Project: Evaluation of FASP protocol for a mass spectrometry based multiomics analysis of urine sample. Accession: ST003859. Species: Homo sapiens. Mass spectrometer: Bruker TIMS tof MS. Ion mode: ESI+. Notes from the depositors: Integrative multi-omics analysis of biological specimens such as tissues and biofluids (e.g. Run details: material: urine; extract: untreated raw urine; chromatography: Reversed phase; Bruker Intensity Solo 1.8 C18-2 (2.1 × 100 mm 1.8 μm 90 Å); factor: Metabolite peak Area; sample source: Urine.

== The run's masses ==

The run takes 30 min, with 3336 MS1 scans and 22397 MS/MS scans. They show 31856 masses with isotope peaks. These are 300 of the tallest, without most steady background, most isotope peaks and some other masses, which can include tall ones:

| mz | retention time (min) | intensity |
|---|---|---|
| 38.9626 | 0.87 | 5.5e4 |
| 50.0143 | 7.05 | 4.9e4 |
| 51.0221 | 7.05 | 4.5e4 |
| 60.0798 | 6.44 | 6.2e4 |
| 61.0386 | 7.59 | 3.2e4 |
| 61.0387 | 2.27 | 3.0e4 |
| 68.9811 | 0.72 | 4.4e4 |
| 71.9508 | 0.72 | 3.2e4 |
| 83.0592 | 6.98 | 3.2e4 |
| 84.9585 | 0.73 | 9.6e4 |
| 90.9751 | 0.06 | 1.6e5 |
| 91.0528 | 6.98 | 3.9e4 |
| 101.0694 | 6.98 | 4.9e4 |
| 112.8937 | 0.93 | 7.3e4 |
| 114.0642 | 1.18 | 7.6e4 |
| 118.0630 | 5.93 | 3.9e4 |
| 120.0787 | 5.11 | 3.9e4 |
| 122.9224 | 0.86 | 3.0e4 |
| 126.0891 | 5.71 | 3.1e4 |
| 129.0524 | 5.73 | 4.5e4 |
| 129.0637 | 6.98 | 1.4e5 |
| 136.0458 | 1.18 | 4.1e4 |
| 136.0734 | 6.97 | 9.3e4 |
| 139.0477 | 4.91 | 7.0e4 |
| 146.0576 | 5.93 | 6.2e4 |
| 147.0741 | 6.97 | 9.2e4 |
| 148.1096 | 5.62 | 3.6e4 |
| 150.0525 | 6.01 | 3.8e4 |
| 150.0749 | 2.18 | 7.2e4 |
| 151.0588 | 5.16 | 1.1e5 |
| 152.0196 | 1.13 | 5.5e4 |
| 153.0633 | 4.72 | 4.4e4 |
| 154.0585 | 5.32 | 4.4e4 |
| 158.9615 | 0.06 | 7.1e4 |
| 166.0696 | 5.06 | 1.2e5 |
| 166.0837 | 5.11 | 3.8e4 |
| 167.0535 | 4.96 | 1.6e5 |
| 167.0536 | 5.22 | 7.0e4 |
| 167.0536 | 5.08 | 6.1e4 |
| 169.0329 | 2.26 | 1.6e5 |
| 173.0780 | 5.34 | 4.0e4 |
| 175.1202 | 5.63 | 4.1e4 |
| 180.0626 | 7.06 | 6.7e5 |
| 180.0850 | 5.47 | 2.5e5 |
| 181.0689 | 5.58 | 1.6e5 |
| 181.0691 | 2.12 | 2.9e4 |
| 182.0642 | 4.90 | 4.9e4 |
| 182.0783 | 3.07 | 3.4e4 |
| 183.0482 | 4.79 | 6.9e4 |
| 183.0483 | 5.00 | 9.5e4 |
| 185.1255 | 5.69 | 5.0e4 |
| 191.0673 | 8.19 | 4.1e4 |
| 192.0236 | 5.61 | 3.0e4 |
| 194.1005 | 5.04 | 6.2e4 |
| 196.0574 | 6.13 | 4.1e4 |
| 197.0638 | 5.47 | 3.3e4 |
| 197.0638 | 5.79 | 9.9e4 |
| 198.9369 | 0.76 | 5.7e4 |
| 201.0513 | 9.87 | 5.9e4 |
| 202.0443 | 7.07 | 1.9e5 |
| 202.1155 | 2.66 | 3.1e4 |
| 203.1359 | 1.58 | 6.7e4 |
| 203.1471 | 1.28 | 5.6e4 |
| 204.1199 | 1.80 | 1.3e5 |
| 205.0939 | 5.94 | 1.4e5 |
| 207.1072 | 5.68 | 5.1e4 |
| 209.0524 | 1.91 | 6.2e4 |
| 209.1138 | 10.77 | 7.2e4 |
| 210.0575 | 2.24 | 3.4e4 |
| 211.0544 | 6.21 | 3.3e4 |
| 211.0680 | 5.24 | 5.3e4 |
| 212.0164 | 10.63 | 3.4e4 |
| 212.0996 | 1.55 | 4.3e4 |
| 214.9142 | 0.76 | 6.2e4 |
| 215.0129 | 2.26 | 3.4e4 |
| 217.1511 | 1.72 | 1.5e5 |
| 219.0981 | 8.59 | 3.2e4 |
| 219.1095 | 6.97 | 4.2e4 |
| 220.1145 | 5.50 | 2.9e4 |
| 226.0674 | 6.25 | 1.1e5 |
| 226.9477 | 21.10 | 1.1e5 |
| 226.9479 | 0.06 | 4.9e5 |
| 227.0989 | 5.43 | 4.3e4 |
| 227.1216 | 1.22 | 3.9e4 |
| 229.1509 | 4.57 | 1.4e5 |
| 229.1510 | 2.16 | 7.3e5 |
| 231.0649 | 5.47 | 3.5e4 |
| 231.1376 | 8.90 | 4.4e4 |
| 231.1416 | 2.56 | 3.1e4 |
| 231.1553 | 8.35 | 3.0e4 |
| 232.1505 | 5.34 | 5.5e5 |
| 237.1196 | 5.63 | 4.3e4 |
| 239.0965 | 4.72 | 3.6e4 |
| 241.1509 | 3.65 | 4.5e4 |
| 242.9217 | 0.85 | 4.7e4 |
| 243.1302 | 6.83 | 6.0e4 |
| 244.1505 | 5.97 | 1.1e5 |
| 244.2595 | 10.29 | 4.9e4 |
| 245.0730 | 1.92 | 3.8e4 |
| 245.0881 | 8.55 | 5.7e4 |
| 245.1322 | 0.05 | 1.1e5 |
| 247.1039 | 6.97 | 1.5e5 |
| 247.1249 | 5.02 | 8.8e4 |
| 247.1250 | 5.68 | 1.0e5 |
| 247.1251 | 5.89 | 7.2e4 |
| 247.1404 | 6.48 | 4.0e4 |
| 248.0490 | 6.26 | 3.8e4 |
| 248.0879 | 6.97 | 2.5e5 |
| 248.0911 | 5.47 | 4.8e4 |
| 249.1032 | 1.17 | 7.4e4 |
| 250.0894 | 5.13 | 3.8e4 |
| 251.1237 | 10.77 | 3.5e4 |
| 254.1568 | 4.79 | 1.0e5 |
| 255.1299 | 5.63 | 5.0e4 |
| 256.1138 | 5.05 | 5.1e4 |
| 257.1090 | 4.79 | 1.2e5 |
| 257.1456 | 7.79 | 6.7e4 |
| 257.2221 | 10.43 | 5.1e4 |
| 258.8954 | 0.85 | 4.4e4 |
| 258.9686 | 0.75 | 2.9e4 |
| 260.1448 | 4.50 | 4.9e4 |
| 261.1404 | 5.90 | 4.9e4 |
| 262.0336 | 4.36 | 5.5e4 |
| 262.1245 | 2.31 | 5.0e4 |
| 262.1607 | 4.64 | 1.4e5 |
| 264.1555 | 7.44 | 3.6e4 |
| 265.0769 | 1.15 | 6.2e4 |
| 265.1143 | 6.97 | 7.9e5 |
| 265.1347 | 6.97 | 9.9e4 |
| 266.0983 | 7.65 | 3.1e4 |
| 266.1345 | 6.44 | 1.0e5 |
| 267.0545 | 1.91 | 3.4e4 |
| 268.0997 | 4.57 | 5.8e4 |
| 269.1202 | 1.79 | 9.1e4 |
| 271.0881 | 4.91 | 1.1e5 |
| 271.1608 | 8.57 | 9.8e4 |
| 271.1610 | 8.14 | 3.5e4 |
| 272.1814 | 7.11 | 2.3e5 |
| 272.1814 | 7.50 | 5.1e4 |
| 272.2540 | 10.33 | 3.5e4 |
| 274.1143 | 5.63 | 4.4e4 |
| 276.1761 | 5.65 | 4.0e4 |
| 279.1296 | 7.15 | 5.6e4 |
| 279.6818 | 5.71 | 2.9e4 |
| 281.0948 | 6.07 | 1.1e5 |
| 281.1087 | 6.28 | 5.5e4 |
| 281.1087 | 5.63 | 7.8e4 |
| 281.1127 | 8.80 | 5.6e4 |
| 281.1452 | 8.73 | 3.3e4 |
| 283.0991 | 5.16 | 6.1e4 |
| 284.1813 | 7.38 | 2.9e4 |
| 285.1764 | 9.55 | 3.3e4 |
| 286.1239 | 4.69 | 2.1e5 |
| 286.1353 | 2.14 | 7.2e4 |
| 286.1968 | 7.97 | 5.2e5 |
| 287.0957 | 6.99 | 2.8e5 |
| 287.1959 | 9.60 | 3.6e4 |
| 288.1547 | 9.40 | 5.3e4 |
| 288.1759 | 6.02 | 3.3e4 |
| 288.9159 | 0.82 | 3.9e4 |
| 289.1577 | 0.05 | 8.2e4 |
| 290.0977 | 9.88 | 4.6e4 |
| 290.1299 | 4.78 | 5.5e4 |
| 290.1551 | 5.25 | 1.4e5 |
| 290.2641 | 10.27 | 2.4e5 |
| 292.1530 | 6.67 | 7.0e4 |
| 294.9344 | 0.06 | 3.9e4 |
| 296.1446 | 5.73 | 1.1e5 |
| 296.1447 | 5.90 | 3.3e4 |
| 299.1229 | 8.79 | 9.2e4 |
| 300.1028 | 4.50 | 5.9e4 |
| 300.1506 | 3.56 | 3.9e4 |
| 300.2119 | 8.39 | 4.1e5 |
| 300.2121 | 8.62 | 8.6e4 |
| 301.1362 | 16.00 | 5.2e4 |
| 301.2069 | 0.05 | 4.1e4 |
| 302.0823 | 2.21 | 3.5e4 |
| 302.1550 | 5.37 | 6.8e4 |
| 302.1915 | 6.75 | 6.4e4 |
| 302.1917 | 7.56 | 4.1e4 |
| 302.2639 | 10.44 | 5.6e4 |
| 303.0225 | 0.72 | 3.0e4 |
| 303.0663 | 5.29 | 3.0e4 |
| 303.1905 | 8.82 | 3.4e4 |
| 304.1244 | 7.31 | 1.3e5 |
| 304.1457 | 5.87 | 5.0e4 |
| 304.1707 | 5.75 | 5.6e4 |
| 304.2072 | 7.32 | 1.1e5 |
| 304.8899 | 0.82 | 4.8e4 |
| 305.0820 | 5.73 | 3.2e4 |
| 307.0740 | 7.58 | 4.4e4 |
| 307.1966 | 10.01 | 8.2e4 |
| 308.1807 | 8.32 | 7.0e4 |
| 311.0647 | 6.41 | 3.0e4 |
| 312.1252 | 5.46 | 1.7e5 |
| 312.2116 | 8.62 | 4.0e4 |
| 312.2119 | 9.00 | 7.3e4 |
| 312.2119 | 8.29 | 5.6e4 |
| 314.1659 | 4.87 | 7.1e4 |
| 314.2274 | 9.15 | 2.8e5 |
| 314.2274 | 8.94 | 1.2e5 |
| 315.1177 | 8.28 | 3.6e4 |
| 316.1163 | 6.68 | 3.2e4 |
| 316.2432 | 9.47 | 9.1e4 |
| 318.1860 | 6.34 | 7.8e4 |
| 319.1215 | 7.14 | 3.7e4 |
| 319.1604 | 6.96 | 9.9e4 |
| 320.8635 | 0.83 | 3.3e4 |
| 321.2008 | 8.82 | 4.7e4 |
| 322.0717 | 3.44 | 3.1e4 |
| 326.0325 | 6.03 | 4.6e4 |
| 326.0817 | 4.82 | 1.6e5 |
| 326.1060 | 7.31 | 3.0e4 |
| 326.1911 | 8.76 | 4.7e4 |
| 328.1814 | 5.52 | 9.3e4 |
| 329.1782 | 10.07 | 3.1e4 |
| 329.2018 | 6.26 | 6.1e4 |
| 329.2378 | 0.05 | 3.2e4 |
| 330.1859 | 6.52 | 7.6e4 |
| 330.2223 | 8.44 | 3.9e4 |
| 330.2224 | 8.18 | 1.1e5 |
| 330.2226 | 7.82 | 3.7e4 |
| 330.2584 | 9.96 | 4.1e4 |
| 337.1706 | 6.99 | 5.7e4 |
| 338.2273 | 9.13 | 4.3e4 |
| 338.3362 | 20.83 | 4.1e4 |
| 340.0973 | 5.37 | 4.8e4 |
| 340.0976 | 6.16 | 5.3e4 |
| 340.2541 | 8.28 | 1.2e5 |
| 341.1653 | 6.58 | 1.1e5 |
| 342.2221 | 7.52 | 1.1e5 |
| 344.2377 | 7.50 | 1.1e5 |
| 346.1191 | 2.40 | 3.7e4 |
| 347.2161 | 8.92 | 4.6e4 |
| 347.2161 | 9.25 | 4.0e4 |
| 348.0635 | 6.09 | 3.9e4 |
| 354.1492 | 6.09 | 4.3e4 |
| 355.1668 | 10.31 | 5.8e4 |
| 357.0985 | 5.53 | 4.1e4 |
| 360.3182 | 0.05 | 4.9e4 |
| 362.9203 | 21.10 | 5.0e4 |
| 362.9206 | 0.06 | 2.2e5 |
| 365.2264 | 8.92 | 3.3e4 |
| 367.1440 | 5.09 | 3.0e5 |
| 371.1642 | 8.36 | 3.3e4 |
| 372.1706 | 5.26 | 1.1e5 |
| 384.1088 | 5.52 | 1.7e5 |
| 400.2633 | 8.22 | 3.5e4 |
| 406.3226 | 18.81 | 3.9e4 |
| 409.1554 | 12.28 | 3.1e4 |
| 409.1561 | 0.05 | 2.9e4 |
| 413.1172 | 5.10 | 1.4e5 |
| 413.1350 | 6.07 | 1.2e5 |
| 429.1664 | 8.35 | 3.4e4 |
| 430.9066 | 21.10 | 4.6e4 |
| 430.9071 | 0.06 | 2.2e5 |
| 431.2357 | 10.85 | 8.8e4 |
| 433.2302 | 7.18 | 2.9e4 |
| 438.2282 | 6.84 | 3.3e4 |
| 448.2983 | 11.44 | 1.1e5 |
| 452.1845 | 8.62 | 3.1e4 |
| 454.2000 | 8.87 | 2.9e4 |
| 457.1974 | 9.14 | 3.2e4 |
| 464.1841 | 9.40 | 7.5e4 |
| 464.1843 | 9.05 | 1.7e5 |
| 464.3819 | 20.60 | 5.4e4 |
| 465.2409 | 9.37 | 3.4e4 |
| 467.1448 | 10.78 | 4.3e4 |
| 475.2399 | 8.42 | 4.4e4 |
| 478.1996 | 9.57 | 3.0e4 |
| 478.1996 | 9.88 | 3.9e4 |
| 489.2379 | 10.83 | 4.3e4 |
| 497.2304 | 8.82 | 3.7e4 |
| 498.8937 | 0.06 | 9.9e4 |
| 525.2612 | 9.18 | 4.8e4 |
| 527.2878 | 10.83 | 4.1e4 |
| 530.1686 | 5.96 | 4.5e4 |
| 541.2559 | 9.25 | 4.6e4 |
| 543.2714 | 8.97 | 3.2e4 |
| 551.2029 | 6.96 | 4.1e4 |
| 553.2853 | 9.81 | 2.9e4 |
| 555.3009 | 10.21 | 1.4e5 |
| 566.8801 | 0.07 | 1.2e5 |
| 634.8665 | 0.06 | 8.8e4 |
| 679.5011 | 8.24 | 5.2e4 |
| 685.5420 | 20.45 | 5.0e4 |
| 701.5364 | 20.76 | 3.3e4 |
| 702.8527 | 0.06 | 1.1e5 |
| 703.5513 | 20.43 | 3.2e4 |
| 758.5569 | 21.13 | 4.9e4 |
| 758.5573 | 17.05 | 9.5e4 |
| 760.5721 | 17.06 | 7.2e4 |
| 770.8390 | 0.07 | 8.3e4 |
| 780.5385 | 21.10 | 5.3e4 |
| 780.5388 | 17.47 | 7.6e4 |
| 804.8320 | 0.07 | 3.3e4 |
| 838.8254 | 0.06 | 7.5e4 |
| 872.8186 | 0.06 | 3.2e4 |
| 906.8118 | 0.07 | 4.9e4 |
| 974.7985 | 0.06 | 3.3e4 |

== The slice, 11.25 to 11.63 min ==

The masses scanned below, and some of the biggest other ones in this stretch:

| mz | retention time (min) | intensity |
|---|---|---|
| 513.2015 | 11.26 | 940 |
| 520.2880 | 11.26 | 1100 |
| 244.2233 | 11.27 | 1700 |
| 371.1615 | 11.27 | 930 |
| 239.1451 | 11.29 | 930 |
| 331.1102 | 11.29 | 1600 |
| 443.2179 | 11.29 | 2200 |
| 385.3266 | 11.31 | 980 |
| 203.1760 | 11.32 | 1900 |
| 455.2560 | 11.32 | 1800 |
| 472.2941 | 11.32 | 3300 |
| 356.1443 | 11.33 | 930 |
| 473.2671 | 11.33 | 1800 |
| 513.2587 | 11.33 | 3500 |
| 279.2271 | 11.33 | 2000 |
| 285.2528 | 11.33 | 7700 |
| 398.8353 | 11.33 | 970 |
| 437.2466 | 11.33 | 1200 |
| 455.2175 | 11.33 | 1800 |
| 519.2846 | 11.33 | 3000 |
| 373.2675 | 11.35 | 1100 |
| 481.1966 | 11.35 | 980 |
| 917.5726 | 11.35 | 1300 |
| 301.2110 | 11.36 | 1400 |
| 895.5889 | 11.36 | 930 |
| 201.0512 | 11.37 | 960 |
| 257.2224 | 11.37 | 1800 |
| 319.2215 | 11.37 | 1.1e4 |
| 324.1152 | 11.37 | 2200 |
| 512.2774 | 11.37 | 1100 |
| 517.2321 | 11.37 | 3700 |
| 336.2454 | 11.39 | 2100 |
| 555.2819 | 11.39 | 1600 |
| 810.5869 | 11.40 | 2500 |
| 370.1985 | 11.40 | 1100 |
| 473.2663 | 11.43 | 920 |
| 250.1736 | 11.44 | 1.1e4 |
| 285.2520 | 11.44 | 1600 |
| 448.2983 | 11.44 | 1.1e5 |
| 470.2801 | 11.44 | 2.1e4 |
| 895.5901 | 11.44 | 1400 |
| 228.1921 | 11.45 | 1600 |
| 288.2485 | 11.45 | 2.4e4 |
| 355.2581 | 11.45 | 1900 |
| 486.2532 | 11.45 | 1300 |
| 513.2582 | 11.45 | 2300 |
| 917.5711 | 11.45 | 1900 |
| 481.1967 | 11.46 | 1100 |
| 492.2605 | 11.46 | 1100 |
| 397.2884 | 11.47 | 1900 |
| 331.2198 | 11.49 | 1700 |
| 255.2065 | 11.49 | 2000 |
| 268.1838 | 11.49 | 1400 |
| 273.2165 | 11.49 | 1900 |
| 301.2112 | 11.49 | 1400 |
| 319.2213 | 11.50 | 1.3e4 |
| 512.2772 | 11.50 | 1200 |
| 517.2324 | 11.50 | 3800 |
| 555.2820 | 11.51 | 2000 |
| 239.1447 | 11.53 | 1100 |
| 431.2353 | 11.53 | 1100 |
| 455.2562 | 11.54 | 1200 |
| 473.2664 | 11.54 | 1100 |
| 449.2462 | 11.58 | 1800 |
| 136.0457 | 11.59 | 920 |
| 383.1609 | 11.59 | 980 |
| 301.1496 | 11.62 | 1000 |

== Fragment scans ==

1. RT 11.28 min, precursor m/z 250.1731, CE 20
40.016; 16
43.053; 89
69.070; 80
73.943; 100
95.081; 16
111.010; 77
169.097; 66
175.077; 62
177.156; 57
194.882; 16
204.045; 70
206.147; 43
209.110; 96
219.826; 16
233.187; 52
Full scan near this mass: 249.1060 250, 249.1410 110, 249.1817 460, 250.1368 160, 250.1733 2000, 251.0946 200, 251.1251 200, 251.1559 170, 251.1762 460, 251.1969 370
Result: Fragments with one fitting formula: 43.053 C3H7+, 40.016 C2H2N+.

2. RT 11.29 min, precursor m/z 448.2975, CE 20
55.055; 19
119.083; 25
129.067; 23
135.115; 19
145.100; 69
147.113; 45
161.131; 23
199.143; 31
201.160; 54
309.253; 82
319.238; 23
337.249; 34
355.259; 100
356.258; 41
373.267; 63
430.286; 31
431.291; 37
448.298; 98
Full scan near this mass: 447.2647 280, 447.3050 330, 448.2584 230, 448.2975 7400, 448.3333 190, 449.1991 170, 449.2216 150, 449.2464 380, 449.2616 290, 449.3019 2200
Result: Losses from the precursor: H2O to 430.286, C2H5NO2 to 373.267. Best ion formula, uncertain: C26H42NO5+. This scan alone may not settle the call.

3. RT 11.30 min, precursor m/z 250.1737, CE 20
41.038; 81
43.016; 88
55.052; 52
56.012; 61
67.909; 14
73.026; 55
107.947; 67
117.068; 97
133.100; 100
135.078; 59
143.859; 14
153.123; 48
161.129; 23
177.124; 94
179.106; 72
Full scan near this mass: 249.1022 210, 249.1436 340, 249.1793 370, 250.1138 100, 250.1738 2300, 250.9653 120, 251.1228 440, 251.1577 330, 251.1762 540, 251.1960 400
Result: Best ion formula, uncertain: C13H25NNaO2+. This ion alone may not settle the call.

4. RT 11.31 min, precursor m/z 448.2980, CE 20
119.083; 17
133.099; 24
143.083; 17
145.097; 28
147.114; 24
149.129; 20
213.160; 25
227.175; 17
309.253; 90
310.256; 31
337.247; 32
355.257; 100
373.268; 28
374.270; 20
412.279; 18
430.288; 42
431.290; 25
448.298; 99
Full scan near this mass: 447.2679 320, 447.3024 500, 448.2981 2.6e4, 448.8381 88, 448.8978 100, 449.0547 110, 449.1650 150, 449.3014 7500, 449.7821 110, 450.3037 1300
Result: Losses from the precursor: H2O to 430.288, 2 H2O to 412.279, C2H5NO2 to 373.268. Ion formula C26H42NO5+; adduct and structure open. This scan alone may not settle the call.

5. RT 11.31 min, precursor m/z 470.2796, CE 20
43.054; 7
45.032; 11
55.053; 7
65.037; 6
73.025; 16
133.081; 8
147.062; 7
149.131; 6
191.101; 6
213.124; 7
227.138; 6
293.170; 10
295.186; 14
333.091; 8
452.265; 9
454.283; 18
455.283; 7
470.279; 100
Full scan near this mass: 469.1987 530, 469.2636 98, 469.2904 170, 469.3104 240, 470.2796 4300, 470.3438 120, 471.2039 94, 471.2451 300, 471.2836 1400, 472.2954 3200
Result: Elutes with scan 2, and the two masses fit one molecule, C26H41NO5, as [M+H]+ there and [M+Na]+ here. From this scan alone: Fragments with one fitting formula: 55.053 C4H7+, 45.032 C2H5O+, 43.054 C3H7+.

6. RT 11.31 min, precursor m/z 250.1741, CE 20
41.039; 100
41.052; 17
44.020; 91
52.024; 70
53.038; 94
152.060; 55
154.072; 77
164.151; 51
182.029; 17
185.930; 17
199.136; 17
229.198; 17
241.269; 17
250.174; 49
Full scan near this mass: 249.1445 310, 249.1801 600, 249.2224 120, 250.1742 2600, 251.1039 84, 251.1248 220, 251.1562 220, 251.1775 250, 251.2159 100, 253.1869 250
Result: Best ion formula, uncertain: C13H25NNaO2+. This ion alone may not settle the call. Some main peaks are unassigned, so the spectrum may be mixed.

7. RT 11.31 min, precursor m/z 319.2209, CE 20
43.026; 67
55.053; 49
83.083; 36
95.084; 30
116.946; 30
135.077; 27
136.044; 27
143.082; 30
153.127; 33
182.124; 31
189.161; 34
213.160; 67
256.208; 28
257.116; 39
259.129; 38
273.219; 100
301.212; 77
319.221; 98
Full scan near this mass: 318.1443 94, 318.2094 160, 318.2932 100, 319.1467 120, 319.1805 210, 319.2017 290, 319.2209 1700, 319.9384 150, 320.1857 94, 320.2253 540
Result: Losses from the precursor: H2O to 301.212, CH2O2 to 273.219. Fragments with one fitting formula: 55.053 C4H7+.

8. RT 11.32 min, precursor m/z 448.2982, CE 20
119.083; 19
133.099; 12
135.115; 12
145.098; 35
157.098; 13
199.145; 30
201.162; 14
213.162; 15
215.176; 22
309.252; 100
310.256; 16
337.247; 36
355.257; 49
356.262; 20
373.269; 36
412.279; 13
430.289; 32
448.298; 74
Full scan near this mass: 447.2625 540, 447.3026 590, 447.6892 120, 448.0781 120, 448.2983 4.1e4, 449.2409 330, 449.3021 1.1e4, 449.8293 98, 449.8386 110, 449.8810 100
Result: Losses from the precursor: H2O to 430.289, 2 H2O to 412.279, C2H5NO2 to 373.269. Fragments: 430.289 C26H40NO4+, 373.269 C24H37O3+, 355.257 C24H35O2+, 337.247 C24H33O+, 215.176 C16H23+, 199.145 C15H19+. Ion C26H42NO5+, likely [M+H]+ of C26H41NO5; structure open. Likely class: Steroids and steroid derivatives.
Structure candidates for C26H41NO5 [M+H]+, most likely first:
  0.14 CC(CCC(=O)NCC(=O)O)C1CCC2C3CCC4CC(O)CCC4(C)C3CC(=O)C12C (in silico)
  0.86 something else

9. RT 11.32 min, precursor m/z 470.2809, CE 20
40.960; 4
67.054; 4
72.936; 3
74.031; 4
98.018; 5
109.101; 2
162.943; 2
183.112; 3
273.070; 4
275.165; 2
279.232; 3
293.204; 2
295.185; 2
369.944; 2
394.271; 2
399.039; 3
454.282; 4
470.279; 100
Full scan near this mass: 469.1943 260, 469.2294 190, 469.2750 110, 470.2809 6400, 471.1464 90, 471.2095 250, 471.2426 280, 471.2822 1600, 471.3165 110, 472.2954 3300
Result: Elutes with scan 8, and the two masses fit one molecule, C26H41NO5, as [M+H]+ there and [M+Na]+ here. Going by this scan only: Fragments with one fitting formula: 109.101 C8H13+.

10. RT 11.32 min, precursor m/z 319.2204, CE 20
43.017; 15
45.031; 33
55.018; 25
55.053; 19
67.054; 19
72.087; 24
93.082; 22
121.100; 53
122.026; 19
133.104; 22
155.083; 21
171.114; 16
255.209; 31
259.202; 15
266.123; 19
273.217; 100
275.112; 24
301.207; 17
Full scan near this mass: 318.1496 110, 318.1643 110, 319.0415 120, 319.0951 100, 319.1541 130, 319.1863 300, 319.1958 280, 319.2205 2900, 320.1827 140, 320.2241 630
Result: Losses from the precursor: CH2O2 to 273.217, C2H4O2 to 259.202. Fragments with one fitting formula: 55.053 C4H7+, 55.018 C3H3O+, 43.017 C2H3O+.

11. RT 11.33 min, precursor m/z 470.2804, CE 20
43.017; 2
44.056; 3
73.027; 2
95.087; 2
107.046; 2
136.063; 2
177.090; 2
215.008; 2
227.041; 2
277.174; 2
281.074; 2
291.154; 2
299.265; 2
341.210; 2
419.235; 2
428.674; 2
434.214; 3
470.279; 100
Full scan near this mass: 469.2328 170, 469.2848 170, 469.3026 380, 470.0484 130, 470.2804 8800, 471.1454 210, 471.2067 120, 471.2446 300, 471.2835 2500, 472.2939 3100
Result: Elutes with scan 8, and the two masses fit one molecule, C26H41NO5, as [M+H]+ there and [M+Na]+ here. Without that clue: Fragments with one fitting formula: 73.027 C3H5O2+, 43.017 C2H3O+.

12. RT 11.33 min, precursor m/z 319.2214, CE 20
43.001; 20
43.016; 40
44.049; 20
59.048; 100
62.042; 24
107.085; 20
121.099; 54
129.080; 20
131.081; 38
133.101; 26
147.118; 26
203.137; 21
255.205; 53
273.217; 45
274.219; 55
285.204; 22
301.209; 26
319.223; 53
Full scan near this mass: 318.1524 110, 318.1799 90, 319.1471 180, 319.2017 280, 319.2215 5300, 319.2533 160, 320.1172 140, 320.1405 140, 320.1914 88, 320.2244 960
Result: Losses from the precursor: H2O to 301.209, CH2O2 to 273.217, CH2O2 + H2O to 255.205. Ion formula C20H31O3+; adduct and structure open. This scan alone may not settle the call.

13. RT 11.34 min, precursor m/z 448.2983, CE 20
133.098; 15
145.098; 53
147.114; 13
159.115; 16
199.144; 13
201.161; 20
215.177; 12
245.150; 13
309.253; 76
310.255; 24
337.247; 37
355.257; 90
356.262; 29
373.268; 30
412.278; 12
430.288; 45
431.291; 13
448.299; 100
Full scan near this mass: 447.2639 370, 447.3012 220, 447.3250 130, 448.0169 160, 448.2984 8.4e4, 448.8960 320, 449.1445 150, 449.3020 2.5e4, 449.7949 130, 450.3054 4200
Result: Losses from the precursor: H2O to 430.288, 2 H2O to 412.278, C2H5NO2 to 373.268. Ion formula C26H42NO5+; adduct and structure open. This scan alone may not settle the call.

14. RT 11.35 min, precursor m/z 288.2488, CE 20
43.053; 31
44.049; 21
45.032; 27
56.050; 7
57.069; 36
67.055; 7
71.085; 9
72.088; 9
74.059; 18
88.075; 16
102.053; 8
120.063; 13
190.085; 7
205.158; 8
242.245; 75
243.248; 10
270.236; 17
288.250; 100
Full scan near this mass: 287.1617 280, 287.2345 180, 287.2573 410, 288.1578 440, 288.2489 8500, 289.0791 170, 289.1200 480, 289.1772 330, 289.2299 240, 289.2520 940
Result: Ion C16H34NO3+, likely [M+H]+ of C16H33NO3; structure open. Likely class: Carboxylic acids and derivatives.
Structure candidates for C16H33NO3 [M+H]+, most likely first:
  0.50 2-[dodecyl(2-hydroxyethyl)amino]acetic acid, CCCCCCCCCCCCN(CCO)CC(=O)O
  0.50 something else

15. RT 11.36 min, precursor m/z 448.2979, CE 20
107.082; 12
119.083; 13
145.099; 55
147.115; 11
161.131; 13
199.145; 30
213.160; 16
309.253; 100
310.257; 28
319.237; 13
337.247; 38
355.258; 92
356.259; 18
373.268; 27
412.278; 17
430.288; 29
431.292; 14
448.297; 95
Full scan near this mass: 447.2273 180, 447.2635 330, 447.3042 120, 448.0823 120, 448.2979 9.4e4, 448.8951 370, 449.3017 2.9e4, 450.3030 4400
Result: Losses from the precursor: H2O to 430.288, 2 H2O to 412.278, C2H5NO2 to 373.268. Tentative formulas, best first: C25H42N3O2S+, score 0.30. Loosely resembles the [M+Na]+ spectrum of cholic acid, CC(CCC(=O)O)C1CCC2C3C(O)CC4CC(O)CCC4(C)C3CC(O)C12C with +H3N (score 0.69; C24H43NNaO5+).

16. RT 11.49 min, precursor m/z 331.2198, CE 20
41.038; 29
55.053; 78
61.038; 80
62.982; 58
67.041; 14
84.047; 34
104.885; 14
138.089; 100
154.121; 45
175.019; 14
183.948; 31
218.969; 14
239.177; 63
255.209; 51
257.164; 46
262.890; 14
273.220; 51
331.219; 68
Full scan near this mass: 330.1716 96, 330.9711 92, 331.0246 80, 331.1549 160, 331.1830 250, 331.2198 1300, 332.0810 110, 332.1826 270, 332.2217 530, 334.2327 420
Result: Fragments with one fitting formula: 55.053 C4H7+, 41.038 C3H5+.

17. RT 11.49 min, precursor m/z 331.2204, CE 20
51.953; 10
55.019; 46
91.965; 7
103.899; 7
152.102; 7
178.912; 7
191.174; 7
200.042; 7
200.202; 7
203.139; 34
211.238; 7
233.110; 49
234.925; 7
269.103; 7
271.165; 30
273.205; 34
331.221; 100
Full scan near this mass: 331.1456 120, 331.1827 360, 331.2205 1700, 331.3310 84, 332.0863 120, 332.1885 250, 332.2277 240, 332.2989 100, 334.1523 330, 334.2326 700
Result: Fragments with one fitting formula: 55.019 C3H3O+. Tentative formulas, best first: C16H31N2O5+, score 0.43.

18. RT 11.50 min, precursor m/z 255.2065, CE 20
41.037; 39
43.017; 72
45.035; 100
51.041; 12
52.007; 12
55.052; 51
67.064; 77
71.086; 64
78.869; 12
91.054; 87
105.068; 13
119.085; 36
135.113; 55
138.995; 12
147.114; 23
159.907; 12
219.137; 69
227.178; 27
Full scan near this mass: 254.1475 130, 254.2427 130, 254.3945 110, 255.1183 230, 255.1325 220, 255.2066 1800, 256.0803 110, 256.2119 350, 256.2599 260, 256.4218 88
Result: Fragments with one fitting formula: 71.086 C5H11+, 45.035 C2H5O+, 43.017 C2H3O+, 41.037 C3H5+.

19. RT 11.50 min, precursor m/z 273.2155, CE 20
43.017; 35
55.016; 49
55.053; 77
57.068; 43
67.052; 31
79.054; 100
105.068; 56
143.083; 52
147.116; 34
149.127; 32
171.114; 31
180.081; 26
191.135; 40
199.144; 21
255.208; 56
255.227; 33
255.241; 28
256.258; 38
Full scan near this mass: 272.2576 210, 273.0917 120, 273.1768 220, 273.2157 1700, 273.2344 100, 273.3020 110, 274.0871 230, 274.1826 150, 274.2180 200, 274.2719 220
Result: The ion is best explained as C14H29N2O3+.

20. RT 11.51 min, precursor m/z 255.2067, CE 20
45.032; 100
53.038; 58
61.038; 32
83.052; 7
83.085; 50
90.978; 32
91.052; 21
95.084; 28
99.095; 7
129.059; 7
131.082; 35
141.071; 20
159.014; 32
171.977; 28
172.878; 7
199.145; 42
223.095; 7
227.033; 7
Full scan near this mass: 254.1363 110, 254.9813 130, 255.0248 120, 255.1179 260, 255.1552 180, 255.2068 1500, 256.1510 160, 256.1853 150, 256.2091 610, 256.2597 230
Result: Losses from the precursor: C4H8 to 199.145. Fragments with one fitting formula: 83.085 C6H11+, 45.032 C2H5O+.

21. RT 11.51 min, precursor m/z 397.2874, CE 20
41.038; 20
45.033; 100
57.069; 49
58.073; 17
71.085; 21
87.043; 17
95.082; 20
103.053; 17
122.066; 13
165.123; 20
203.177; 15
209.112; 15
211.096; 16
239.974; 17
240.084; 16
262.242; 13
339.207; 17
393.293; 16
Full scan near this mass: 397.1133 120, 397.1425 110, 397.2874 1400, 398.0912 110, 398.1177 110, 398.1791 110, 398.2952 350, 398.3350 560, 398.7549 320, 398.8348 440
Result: Fragments with one fitting formula: 87.043 C4H7O2+, 71.085 C5H11+, 57.069 C4H9+, 45.033 C2H5O+, 41.038 C3H5+.

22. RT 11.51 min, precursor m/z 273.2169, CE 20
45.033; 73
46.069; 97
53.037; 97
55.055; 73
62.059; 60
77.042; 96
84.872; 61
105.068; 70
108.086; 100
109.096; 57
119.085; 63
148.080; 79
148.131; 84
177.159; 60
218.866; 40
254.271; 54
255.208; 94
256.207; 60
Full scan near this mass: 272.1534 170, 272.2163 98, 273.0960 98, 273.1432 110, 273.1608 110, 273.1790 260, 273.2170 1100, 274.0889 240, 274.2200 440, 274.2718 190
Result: Losses from the precursor: H2O to 255.208. Best ion formula, uncertain: C19H29O+. This scan alone may not settle the call. Some main peaks are unassigned, so the spectrum may be mixed.

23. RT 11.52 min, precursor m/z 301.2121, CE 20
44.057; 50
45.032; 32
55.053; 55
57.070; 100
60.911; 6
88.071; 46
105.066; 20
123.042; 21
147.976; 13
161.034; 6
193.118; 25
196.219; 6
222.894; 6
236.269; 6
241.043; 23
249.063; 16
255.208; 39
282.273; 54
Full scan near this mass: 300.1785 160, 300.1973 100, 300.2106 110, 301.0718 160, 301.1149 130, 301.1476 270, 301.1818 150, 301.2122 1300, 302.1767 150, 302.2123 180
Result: Losses from the precursor: CH2O2 to 255.208. Best ion formula, uncertain: C20H29O2+. This scan alone may not settle the call.
Structure candidates for C20H28O2 [M+H]+, most likely first:
  0.33 Etynodiol, C#CC1(O)CCC2C3CCC4=CC(O)CCC4C3CCC21C
  0.67 something else

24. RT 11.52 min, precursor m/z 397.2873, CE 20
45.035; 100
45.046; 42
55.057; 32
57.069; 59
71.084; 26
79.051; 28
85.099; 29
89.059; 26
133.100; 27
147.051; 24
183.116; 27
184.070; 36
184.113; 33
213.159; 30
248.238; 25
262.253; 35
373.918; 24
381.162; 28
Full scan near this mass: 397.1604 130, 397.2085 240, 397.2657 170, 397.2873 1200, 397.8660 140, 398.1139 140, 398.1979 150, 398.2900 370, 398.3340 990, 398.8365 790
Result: Fragments with one fitting formula: 89.059 C4H9O2+, 85.099 C6H13+, 71.084 C5H11+, 57.069 C4H9+, 45.035 C2H5O+. The spectrum may be mixed.

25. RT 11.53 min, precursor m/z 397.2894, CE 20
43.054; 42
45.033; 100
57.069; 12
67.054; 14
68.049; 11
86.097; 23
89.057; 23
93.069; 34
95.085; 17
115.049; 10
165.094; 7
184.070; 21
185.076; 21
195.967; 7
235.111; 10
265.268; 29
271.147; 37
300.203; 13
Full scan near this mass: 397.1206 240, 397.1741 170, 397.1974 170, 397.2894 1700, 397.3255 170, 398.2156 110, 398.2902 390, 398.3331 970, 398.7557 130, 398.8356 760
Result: Fragments with one fitting formula: 86.097 C5H12N+, 57.069 C4H9+, 45.033 C2H5O+, 43.054 C3H7+.

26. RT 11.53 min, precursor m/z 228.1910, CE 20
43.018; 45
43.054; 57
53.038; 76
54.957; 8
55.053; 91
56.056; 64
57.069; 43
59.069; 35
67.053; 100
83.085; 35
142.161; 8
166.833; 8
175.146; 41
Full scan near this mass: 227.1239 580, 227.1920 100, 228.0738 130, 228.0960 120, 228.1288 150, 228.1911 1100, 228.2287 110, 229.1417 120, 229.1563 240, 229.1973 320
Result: No confident match or formula.

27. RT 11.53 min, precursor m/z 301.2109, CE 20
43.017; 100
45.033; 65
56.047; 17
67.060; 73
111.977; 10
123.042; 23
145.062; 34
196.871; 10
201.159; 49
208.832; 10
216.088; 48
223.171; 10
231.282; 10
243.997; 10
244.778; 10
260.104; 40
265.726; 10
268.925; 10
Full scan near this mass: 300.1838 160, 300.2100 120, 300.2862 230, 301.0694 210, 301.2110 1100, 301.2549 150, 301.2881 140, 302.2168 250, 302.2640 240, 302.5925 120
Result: Best ion formula, uncertain: C20H29O2+. This scan alone may not settle the call. Some main peaks are unassigned, so the spectrum may be mixed.

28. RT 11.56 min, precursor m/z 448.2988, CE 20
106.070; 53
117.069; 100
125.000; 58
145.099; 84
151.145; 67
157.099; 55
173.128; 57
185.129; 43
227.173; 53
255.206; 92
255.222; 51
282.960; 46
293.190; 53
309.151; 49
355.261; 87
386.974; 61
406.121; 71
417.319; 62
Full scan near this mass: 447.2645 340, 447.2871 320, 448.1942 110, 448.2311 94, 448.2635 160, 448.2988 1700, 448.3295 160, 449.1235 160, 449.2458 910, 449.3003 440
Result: Best ion formula, uncertain: C26H42NO5+. This scan alone may not settle the call. Some main peaks are unassigned, so the spectrum may be mixed.

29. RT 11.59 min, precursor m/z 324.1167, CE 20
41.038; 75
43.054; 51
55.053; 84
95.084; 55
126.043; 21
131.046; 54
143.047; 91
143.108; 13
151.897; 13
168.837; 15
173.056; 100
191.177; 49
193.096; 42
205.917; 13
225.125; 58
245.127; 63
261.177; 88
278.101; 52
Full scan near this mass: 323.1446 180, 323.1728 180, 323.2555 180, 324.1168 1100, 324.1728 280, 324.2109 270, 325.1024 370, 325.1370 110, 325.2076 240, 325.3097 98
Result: Fragments with one fitting formula: 143.108 C8H15O2+, 55.053 C4H7+, 43.054 C3H7+, 41.038 C3H5+.

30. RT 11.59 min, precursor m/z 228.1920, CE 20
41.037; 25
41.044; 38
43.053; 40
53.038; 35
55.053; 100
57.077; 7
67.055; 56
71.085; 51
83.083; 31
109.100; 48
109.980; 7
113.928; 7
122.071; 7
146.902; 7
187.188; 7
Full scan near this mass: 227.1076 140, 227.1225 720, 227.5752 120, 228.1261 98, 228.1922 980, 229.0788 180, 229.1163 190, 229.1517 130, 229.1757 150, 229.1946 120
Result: Ion formula C13H26NO2+; adduct and structure open. This scan alone may not settle the call.

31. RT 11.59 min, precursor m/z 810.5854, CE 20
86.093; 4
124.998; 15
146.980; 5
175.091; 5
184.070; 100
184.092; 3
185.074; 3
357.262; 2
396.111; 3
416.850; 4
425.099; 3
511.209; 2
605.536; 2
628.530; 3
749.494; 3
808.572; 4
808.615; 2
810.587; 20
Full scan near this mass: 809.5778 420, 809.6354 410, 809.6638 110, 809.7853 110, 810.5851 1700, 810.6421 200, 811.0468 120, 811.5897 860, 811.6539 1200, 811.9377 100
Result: Ion formula C46H85NO8P+; adduct and structure open. Likely class: Glycerophospholipids.

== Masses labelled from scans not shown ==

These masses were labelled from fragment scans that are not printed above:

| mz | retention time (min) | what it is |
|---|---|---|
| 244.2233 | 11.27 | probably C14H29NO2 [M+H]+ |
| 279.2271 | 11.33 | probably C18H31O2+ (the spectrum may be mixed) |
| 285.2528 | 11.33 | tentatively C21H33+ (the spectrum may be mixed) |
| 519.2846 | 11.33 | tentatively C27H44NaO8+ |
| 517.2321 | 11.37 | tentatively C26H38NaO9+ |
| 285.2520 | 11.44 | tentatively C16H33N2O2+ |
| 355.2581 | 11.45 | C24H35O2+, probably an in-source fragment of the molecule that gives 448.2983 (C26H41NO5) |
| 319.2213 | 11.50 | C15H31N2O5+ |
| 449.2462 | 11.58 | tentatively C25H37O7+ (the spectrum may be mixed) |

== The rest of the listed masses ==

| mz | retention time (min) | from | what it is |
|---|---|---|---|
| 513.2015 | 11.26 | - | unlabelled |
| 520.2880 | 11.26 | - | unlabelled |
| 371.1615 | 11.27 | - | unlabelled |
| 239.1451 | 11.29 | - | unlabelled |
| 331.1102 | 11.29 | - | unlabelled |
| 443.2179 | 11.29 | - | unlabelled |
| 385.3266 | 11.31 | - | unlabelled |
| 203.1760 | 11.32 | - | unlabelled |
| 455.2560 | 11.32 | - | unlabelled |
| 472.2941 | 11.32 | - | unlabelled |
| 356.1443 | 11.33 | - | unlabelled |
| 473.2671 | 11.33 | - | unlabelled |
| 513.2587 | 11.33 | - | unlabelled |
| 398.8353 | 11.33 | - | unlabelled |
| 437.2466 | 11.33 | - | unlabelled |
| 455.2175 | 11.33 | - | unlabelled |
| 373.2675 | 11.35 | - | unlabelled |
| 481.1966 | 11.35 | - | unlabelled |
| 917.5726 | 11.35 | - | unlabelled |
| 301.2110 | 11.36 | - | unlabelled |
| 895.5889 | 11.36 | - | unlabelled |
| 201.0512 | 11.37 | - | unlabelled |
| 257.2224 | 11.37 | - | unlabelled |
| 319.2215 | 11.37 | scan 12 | probably C20H31O3+ |
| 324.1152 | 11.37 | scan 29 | unlabelled |
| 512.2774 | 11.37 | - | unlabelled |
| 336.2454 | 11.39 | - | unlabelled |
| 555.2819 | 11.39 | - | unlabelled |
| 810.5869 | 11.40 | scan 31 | C46H85NO8P+ |
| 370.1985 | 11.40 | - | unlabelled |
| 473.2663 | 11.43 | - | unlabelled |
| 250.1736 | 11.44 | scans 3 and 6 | tentatively C13H25NNaO2+ |
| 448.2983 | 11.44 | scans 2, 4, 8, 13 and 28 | probably C26H41NO5 [M+H]+ |
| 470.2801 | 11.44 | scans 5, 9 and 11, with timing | probably [M+Na]+ of the molecule that gives 448.2983 (C26H41NO5) |
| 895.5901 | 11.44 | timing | probably [2M+H]+ of the molecule that gives 448.2983 (C26H41NO5) |
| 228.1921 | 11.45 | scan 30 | probably C13H26NO2+ |
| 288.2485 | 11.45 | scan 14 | probably C16H33NO3 [M+H]+ |
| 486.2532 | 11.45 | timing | probably [M+K]+ of the molecule that gives 448.2983 (C26H41NO5) |
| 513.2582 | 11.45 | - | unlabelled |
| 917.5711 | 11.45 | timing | probably [2M+Na]+ of the molecule that gives 448.2983 (C26H41NO5) |
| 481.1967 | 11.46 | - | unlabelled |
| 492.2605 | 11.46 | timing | probably [M+2Na-H]+ of the molecule that gives 448.2983 (C26H41NO5) |
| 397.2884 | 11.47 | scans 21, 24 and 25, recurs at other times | unlabelled (perhaps background, or a peak's tail) |
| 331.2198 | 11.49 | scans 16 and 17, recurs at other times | unlabelled (perhaps background, or a peak's tail) |
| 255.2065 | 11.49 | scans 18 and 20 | unlabelled |
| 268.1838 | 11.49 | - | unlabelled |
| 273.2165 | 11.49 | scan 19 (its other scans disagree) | C14H29N2O3+ |
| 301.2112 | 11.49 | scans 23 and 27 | tentatively C20H29O2+ |
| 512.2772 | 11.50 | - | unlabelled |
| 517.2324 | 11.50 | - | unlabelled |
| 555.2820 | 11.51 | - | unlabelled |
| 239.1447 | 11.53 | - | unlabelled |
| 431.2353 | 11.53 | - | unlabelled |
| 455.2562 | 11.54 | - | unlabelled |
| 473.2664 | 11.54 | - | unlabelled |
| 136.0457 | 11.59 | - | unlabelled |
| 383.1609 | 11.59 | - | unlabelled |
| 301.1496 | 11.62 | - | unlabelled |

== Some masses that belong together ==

- At 11.44 min, 7 masses probably come from one molecule, C26H41NO5: 448.2983 [M+H]+, 470.2801 [M+Na]+, 486.2532 [M+K]+, 492.2605 [M+2Na-H]+, 895.5901 [2M+H]+, 917.5711 [2M+Na]+ and 355.2581 fragment.